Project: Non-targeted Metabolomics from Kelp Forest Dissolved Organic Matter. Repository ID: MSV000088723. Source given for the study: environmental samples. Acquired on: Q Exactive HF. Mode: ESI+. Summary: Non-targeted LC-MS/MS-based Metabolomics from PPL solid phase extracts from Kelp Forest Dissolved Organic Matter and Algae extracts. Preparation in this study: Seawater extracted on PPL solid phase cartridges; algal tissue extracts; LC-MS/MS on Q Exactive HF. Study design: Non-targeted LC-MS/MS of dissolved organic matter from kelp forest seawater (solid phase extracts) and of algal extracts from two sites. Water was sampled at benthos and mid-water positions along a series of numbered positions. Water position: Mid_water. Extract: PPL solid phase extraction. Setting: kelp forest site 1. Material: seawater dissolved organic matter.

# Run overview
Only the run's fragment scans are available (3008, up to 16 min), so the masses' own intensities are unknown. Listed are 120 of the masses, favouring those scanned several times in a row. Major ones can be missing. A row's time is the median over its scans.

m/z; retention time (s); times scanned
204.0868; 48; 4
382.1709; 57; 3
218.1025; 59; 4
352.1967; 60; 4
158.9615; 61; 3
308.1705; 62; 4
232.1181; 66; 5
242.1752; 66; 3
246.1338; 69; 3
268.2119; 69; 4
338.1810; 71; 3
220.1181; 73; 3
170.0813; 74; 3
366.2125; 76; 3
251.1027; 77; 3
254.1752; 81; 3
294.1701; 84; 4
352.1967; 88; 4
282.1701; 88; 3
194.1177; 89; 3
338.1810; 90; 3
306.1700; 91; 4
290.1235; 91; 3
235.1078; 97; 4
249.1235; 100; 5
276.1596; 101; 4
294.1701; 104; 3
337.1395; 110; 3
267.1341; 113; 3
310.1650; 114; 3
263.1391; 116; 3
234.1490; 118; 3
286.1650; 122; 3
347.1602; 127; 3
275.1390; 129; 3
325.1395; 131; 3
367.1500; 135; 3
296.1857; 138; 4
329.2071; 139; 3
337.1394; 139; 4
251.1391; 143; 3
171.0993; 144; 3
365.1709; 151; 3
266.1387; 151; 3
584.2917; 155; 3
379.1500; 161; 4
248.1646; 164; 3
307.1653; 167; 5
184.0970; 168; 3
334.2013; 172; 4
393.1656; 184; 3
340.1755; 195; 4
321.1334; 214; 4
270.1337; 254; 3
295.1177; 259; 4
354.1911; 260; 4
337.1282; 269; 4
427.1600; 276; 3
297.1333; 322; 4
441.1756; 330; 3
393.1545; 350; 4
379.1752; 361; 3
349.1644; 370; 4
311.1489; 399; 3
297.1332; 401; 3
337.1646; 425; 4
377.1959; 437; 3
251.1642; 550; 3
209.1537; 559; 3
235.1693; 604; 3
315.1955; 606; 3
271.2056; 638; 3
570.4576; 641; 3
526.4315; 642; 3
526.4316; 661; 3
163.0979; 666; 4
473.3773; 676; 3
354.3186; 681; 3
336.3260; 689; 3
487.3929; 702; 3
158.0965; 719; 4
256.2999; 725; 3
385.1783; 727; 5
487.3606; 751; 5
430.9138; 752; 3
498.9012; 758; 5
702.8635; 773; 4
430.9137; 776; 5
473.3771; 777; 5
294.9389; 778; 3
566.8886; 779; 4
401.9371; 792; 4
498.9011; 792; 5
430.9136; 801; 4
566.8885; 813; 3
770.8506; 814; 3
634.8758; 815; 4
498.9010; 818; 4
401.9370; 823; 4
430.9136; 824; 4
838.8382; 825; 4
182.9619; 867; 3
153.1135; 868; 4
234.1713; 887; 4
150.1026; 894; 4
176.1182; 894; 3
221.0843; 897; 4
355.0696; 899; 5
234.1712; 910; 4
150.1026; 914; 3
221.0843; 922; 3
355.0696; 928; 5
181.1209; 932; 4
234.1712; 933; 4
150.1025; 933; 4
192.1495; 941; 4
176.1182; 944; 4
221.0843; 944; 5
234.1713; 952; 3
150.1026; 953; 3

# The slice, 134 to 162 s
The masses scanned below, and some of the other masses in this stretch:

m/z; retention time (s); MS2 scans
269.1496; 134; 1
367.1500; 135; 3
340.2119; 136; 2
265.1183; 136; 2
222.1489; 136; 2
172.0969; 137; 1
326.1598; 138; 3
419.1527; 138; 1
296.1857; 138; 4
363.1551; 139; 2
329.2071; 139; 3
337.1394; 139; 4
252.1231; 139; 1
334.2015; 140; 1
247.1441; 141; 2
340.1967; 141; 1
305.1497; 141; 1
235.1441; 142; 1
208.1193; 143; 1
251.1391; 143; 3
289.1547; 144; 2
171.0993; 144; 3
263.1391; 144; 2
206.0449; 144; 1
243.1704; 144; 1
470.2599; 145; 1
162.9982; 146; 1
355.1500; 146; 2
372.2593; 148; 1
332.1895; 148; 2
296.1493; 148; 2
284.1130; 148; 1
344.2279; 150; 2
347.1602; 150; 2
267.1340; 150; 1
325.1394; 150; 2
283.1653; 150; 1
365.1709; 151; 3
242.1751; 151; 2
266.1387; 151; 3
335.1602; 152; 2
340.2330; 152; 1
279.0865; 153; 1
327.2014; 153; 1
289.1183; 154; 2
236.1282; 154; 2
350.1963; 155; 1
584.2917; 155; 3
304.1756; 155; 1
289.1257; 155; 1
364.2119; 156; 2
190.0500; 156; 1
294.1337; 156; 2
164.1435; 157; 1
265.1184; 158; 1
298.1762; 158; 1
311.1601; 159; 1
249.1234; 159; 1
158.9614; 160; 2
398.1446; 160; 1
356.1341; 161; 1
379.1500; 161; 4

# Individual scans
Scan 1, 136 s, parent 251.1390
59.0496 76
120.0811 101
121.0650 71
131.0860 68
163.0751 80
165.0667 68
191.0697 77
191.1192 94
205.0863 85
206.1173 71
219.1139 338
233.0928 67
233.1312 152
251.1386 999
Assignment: Ion formula probably C13H19N2O3+.
Assigned peaks: 59.0496 C3H7O+; 120.0811 C8H10N+; 121.0650 C8H9O+; 131.0860 C10H11+; 163.0751 C10H11O2+ loss of C3H8N2O; 165.0667 C8H9N2O2+ loss of C5H10O; 191.0697 C11H11O3+ loss of C2H8N2; 191.1192 C11H15N2O+ loss of C2H4O2; 205.0863 C12H13O3+ loss of CH6N2; 206.1173 C12H16NO2+ loss of CH3NO; 219.1139 C12H15N2O2+ loss of CH4O; 251.1386 C13H19N2O3+ (precursor)

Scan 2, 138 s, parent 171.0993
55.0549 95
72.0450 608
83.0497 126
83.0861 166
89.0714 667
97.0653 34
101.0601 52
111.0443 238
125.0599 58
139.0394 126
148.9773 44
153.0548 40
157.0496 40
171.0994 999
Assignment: By mass alone: 125.0599 C7H9O2+, 111.0443 C6H7O2+, 101.0601 C5H9O2+, 97.0653 C6H9O+.

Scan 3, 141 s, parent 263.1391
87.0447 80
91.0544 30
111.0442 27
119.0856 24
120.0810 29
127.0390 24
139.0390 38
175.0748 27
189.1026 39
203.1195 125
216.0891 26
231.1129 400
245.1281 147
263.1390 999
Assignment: The ion is C14H19N2O3+.
Assigned peaks: 87.0447 C4H7O2+; 91.0544 C7H7+; 111.0442 C6H7O2+; 119.0856 C9H11+; 120.0810 C8H10N+; 127.0390 C6H7O3+; 139.0390 C7H7O3+; 175.0748 C11H11O2+ loss of C3H8N2O; 189.1026 C11H13N2O+ loss of C3H6O2; 231.1129 C13H15N2O2+ loss of CH4O; 245.1281 C14H17N2O2+ loss of H2O; 263.1390 C14H19N2O3+ (precursor)

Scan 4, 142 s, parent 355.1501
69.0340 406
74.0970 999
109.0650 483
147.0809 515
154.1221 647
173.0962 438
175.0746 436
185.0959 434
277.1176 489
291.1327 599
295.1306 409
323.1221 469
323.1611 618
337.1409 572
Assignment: The ion is C16H23N2O7+. Another ion of the same compound would help confirm this.
Assigned peaks: 69.0340 C4H5O+; 74.0970 C4H12N+; 109.0650 C7H9O+; 147.0809 C10H11O+; 154.1221 C9H16NO+; 173.0962 C12H13O+; 185.0959 C13H13O+; 337.1409 C16H21N2O6+ loss of H2O

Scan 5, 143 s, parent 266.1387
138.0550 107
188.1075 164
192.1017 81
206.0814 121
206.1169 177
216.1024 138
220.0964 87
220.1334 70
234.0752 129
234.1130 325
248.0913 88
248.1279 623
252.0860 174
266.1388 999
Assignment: The ion is C14H20NO4+.
Assigned peaks: 138.0550 C7H8NO2+; 188.1075 C12H14NO+ loss of C2H6O3; 192.1017 C11H14NO2+ loss of C3H6O2; 206.0814 C11H12NO3+ loss of C3H8O; 216.1024 C13H14NO2+; 220.0964 C12H14NO3+ loss of C2H6O; 220.1334 C13H18NO2+ loss of CH2O2; 234.1130 C13H16NO3+ loss of CH4O; 248.1279 C14H18NO3+ loss of H2O; 266.1388 C14H20NO4+ (precursor)

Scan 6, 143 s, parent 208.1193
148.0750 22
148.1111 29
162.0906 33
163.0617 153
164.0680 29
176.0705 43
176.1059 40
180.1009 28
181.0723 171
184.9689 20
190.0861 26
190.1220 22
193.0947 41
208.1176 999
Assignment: Neutral losses: C2H7N to 163.0617.

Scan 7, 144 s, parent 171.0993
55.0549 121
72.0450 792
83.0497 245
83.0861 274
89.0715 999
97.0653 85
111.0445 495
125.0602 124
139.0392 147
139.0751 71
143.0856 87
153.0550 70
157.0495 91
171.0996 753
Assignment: By mass alone: 125.0602 C7H9O2+, 111.0445 C6H7O2+, 97.0653 C6H9O+.

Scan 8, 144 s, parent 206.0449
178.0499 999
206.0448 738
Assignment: Ion formula probably C10H8NO4+. This spectrum alone may not be enough to confirm it.
Assigned peaks: 178.0499 C9H8NO3+ loss of CO; 206.0448 C10H8NO4+ (precursor)
Possible structures for C10H7NO4 [M+H]+ (probability): xanthurenic acid, O=C(O)c1cc(O)c2cccc(O)c2n1 0.42; 6-hydroxykynurenic acid, O=C(O)c1cc(=O)c2cc(O)ccc2[nH]1 0.03; other 0.55

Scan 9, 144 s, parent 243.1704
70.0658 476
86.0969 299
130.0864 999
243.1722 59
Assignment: Likely formula C12H22N2O3 ([M+H]+, ion C12H23N2O3+).
Assigned peaks: 70.0658 C4H8N+; 86.0969 C5H12N+; 130.0864 C6H12NO2+; 243.1722 C12H23N2O3+ (precursor)

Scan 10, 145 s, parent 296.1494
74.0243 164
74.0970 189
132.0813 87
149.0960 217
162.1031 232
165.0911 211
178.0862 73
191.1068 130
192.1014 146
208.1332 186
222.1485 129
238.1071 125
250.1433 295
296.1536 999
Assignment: Neutral losses: CH2O2 to 250.1433, C2H2O3 to 222.1485. By mass alone: 162.1031 C9H12N3+, 149.0960 C10H13O+, 132.0813 C9H10N+, 74.0970 C4H12N+, 74.0243 C2H4NO2+.

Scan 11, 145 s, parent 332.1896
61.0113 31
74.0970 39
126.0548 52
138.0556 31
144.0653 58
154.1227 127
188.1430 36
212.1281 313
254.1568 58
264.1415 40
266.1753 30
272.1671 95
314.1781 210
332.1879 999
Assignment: Formula candidates: C16H30NO4S+, score 0.72. The first would be C16H29NO4S as [M+H]+. Under C16H30NO4S+: fragment formulas: 314.1781 C16H28NO3S+, 266.1753 C15H24NO3+, 264.1415 C15H22NOS+, 212.1281 C11H18NO3+, 188.1430 C13H18N+, 154.1227 C9H16NO+, 144.0653 C6H10NO3+, 138.0556 C7H8NO2+, 126.0548 C6H8NO2+, 74.0970 C4H12N+, 61.0113 C2H5S+.

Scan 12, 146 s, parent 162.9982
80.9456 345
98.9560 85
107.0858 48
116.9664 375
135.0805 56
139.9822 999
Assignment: Likely inorganic or metal-containing ion. A better scan would help confirm this.

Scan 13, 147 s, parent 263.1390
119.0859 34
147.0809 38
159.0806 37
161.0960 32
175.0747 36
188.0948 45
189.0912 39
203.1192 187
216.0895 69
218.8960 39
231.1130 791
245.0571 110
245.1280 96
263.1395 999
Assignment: The ion is C14H19N2O3+.
Assigned peaks: 119.0859 C9H11+; 147.0809 C10H11O+; 159.0806 C11H11O+; 161.0960 C11H13O+; 175.0747 C11H11O2+ loss of C3H8N2O; 189.0912 C12H13O2+ loss of C2H6N2O; 203.1192 C12H15N2O+ loss of C2H4O2; 231.1130 C13H15N2O2+ loss of CH4O; 245.1280 C14H17N2O2+ loss of H2O; 263.1395 C14H19N2O3+ (precursor)

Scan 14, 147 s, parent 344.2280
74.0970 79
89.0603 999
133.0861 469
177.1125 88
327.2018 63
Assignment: [M+NH4]+ of C14H30O8: heptaethylene glycol, OCCOCCOCCOCCOCCOCCOCCO. Likely class: Organooxygen compounds.
Assigned peaks: 89.0603 C4H9O2+ (piece *CCOCCO); 133.0861 C6H13O3+ (piece *CCOCCOCCO); 177.1125 C8H17O4+ (piece *CCOCCOCCOCCO); 327.2018 C14H31O8+ loss of NH3
Possible structures for C14H30O8 [M+NH4]+ (probability): heptaethylene glycol, OCCOCCOCCOCCOCCOCCOCCO 0.94; other 0.06

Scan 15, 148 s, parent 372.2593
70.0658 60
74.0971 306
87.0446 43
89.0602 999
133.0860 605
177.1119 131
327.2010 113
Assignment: The ion is C16H38NO8+. Likely class: Organooxygen compounds.
Assigned peaks: 87.0446 C4H7O2+; 89.0602 C4H9O2+; 133.0860 C6H13O3+; 177.1119 C8H17O4+; 327.2010 C14H31O8+ loss of C2H7N

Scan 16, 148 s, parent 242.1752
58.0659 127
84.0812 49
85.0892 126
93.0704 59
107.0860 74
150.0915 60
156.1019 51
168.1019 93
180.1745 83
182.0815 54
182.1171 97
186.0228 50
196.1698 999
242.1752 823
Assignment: Likely formula C13H23NO3 ([M+H]+, ion C13H24NO3+).
Assigned peaks: 58.0659 C3H8N+; 84.0812 C5H10N+; 93.0704 C7H9+; 107.0860 C8H11+; 156.1019 C8H14NO2+ loss of C5H10O; 168.1019 C9H14NO2+ loss of C4H10O; 180.1745 C12H22N+ loss of CH2O3; 182.1171 C10H16NO2+ loss of C3H8O; 196.1698 C12H22NO+ loss of CH2O2; 242.1752 C13H24NO3+ (precursor)

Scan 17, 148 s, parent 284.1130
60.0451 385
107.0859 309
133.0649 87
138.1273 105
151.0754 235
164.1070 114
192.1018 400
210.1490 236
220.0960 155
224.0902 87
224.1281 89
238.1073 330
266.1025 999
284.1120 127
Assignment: Likely formula C13H17NO6 ([M+H]+, ion C13H18NO6+).
Assigned peaks: 60.0451 C2H6NO+; 107.0859 C8H11+; 133.0649 C9H9O+; 138.1273 C9H16N+; 151.0754 C9H11O2+; 164.1070 C10H14NO+; 192.1018 C11H14NO2+ loss of C2H4O4; 238.1073 C12H16NO4+ loss of CH2O2; 266.1025 C13H16NO5+ loss of H2O; 284.1120 C13H18NO6+ (precursor)

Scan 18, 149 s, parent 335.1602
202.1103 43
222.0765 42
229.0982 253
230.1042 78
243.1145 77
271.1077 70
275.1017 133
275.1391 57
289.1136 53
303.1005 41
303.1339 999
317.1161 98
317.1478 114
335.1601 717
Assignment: The ion is C17H23N2O5+.
Assigned peaks: 222.0765 C11H12NO4+; 229.0982 C13H13N2O2+; 271.1077 C15H15N2O3+; 275.1391 C15H19N2O3+ loss of C2H4O2; 303.1339 C16H19N2O4+ loss of CH4O; 335.1601 C17H23N2O5+ (precursor)

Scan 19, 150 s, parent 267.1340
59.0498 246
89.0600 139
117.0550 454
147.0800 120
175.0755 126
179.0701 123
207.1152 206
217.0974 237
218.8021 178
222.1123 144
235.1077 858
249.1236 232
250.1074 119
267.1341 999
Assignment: Likely formula C13H18N2O4 ([M+H]+, ion C13H19N2O4+).
Assigned peaks: 59.0498 C3H7O+; 89.0600 C4H9O2+; 117.0550 C5H9O3+; 147.0800 C10H11O+; 175.0755 C11H11O2+ loss of C2H8N2O2; 179.0701 C10H11O3+ loss of C3H8N2O; 217.0974 C12H13N2O2+; 222.1123 C12H16NO3+ loss of CH3NO; 235.1077 C12H15N2O3+ loss of CH4O; 249.1236 C13H17N2O3+ loss of H2O; 250.1074 C13H16NO4+ loss of NH3; 267.1341 C13H19N2O4+ (precursor)

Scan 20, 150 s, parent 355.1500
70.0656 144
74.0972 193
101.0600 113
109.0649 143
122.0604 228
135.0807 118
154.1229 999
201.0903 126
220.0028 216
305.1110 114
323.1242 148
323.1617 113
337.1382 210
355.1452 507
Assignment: Neutral losses: CH4O to 323.1242. Formula candidates: C16H23N2O7+, score 0.83. The first would be C16H22N2O7 as [M+H]+. Under C16H23N2O7+: fragments: 323.1242 C15H19N2O6+, 154.1229 C9H16NO+, 135.0807 C9H11O+, 122.0604 C7H8NO+, 109.0649 C7H9O+, 101.0600 C5H9O2+, 74.0972 C4H12N+, 70.0656 C4H8N+.

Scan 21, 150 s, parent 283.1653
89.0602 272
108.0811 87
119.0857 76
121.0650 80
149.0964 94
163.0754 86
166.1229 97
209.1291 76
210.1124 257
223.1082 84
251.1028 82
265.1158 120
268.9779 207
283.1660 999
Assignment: Ion formula probably C14H23N2O4+.
Assigned peaks: 108.0811 C7H10N+; 119.0857 C9H11+; 121.0650 C8H9O+; 149.0964 C10H13O+; 163.0754 C10H11O2+; 166.1229 C10H16NO+; 209.1291 C11H17N2O2+ loss of C3H6O2; 210.1124 C11H16NO3+ loss of C3H7NO; 223.1082 C11H15N2O3+ loss of C3H8O; 283.1660 C14H23N2O4+ (precursor)

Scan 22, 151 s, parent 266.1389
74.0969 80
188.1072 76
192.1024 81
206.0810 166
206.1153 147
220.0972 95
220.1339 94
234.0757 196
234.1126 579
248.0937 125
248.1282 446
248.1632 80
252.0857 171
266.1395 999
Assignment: The ion is C14H20NO4+.
Assigned peaks: 74.0969 C4H12N+; 188.1072 C12H14NO+ loss of C2H6O3; 192.1024 C11H14NO2+ loss of C3H6O2; 206.0810 C11H12NO3+ loss of C3H8O; 220.0972 C12H14NO3+ loss of C2H6O; 220.1339 C13H18NO2+ loss of CH2O2; 234.1126 C13H16NO3+ loss of CH4O; 248.1282 C14H18NO3+ loss of H2O; 266.1395 C14H20NO4+ (precursor)

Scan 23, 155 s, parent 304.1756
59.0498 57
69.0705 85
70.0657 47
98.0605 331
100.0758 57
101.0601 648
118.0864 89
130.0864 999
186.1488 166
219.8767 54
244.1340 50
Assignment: Likely formula C14H25NO6 ([M+H]+, ion C14H26NO6+).
Assigned peaks: 59.0498 C3H7O+; 69.0705 C5H9+; 70.0657 C4H8N+; 98.0605 C5H8NO+; 100.0758 C5H10NO+; 101.0601 C5H9O2+; 118.0864 C5H12NO2+; 130.0864 C6H12NO2+; 186.1488 C10H20NO2+
Possible structures for C14H25NO6 [M+H]+ (probability): CCCCCCNC(CCOC(=O)CCC(=O)O)C(=O)O 0.10; other 0.90

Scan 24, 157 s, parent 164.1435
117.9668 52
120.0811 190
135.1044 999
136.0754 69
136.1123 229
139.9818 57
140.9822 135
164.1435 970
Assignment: Ion formula probably C11H18N+. This spectrum alone may not be enough to confirm it.
Assigned peaks: 120.0811 C8H10N+ loss of C3H8; 135.1044 C9H13N+•; 136.1123 C9H14N+ loss of C2H4; 164.1435 C11H18N+ (precursor)
Possible structures for C11H17N [M+H]+ (probability): N,N-diethyl-3-methylaniline, CCN(CC)c1cccc(C)c1 0.35; N,N-diethyl-4-methylaniline, CCN(CC)c1ccc(C)cc1 0.03; other 0.62

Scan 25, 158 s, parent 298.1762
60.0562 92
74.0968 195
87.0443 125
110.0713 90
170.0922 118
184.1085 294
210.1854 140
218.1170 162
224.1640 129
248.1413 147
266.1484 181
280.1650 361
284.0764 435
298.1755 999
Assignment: Ion formula probably C14H24N3O4+.
Assigned peaks: 74.0968 C4H12N+; 87.0443 C4H7O2+; 110.0713 C5H8N3+; 170.0922 C7H12N3O2+; 184.1085 C8H14N3O2+; 210.1854 C13H24NO+ loss of CN2O3; 218.1170 C13H16NO2+; 224.1640 C13H22NO2+ loss of CH2N2O2; 298.1755 C14H24N3O4+ (precursor)

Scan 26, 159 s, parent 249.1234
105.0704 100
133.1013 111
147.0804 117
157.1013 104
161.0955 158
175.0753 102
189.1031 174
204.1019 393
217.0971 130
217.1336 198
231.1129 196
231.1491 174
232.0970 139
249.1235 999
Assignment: Ion formula probably C13H17N2O3+.
Assigned peaks: 105.0704 C8H9+; 133.1013 C10H13+; 147.0804 C10H11O+; 157.1013 C12H13+ loss of CH4N2O3; 161.0955 C11H13O+ loss of C2H4N2O2; 175.0753 C11H11O2+ loss of C2H6N2O; 189.1031 C11H13N2O+ loss of C2H4O2; 204.1019 C12H14NO2+ loss of CH3NO; 217.0971 C12H13N2O2+ loss of CH4O; 231.1129 C13H15N2O2+ loss of H2O; 232.0970 C13H14NO3+ loss of NH3; 249.1235 C13H17N2O3+ (precursor)

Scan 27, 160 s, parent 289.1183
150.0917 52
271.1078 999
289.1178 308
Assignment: The ion is C15H17N2O4+.
Assigned peaks: 150.0917 C9H12NO+; 271.1078 C15H15N2O3+ loss of H2O; 289.1178 C15H17N2O4+ (precursor)

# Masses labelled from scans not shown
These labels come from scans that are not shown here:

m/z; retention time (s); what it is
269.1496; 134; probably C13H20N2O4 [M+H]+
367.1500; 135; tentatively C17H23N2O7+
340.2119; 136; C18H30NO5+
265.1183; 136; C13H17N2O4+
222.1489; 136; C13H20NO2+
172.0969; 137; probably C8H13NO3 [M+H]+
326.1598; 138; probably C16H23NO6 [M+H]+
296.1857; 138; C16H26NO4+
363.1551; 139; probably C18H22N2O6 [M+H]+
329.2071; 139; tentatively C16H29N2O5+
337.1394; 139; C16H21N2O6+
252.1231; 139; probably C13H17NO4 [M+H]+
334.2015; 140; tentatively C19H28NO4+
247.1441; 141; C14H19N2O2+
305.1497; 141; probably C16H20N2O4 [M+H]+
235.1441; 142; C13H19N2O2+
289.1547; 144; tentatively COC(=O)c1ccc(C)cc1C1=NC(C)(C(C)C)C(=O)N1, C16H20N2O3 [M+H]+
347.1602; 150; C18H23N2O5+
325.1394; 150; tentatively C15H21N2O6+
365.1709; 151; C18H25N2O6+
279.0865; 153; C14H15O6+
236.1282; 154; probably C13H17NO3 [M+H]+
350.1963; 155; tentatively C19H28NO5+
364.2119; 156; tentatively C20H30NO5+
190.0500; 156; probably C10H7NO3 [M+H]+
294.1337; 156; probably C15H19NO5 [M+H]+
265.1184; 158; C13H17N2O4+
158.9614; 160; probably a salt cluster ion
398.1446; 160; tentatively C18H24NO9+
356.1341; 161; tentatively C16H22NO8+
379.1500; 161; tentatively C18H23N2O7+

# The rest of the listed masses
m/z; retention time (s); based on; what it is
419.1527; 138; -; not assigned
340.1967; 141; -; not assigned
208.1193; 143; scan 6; not assigned
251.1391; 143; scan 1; tentatively C13H19N2O3+
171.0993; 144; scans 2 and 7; not assigned
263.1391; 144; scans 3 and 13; C14H19N2O3+
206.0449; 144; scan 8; tentatively C10H8NO4+
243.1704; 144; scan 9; probably C12H22N2O3 [M+H]+
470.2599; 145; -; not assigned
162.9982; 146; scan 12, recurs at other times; probably an inorganic or metal-containing ion (perhaps background, or a peak's tail)
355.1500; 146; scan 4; probably C16H23N2O7+
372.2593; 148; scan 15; C16H38NO8+, in a PEG-type series, so probably a contaminant
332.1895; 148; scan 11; not assigned
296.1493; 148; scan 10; not assigned
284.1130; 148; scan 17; probably C13H17NO6 [M+H]+
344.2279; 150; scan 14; heptaethylene glycol, C14H30O8 [M+NH4]+, usually a lab contaminant
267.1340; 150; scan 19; probably C13H18N2O4 [M+H]+
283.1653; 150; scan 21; tentatively C14H23N2O4+
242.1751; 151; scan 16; probably C13H23NO3 [M+H]+
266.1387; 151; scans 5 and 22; C14H20NO4+
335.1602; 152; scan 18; C17H23N2O5+
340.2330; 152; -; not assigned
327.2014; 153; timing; probably [M+H]+ of the molecule that gives 344.2279 (heptaethylene glycol), usually a lab contaminant
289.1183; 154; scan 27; C15H17N2O4+
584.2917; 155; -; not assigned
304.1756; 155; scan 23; probably C14H25NO6 [M+H]+
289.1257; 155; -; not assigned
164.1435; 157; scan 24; tentatively C11H18N+
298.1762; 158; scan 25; tentatively C14H24N3O4+
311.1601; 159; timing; probably [M+NH4]+ of the molecule that gives 294.1337 (C15H19NO5)
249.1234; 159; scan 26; tentatively C13H17N2O3+

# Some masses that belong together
- At 150 s, 2 masses probably come from one molecule, heptaethylene glycol (C14H30O8), usually a lab contaminant: 344.2279 [M+NH4]+ and 327.2014 [M+H]+.
- At 156 s, 2 masses probably come from one molecule, C15H19NO5: 294.1337 [M+H]+ and 311.1601 [M+NH4]+.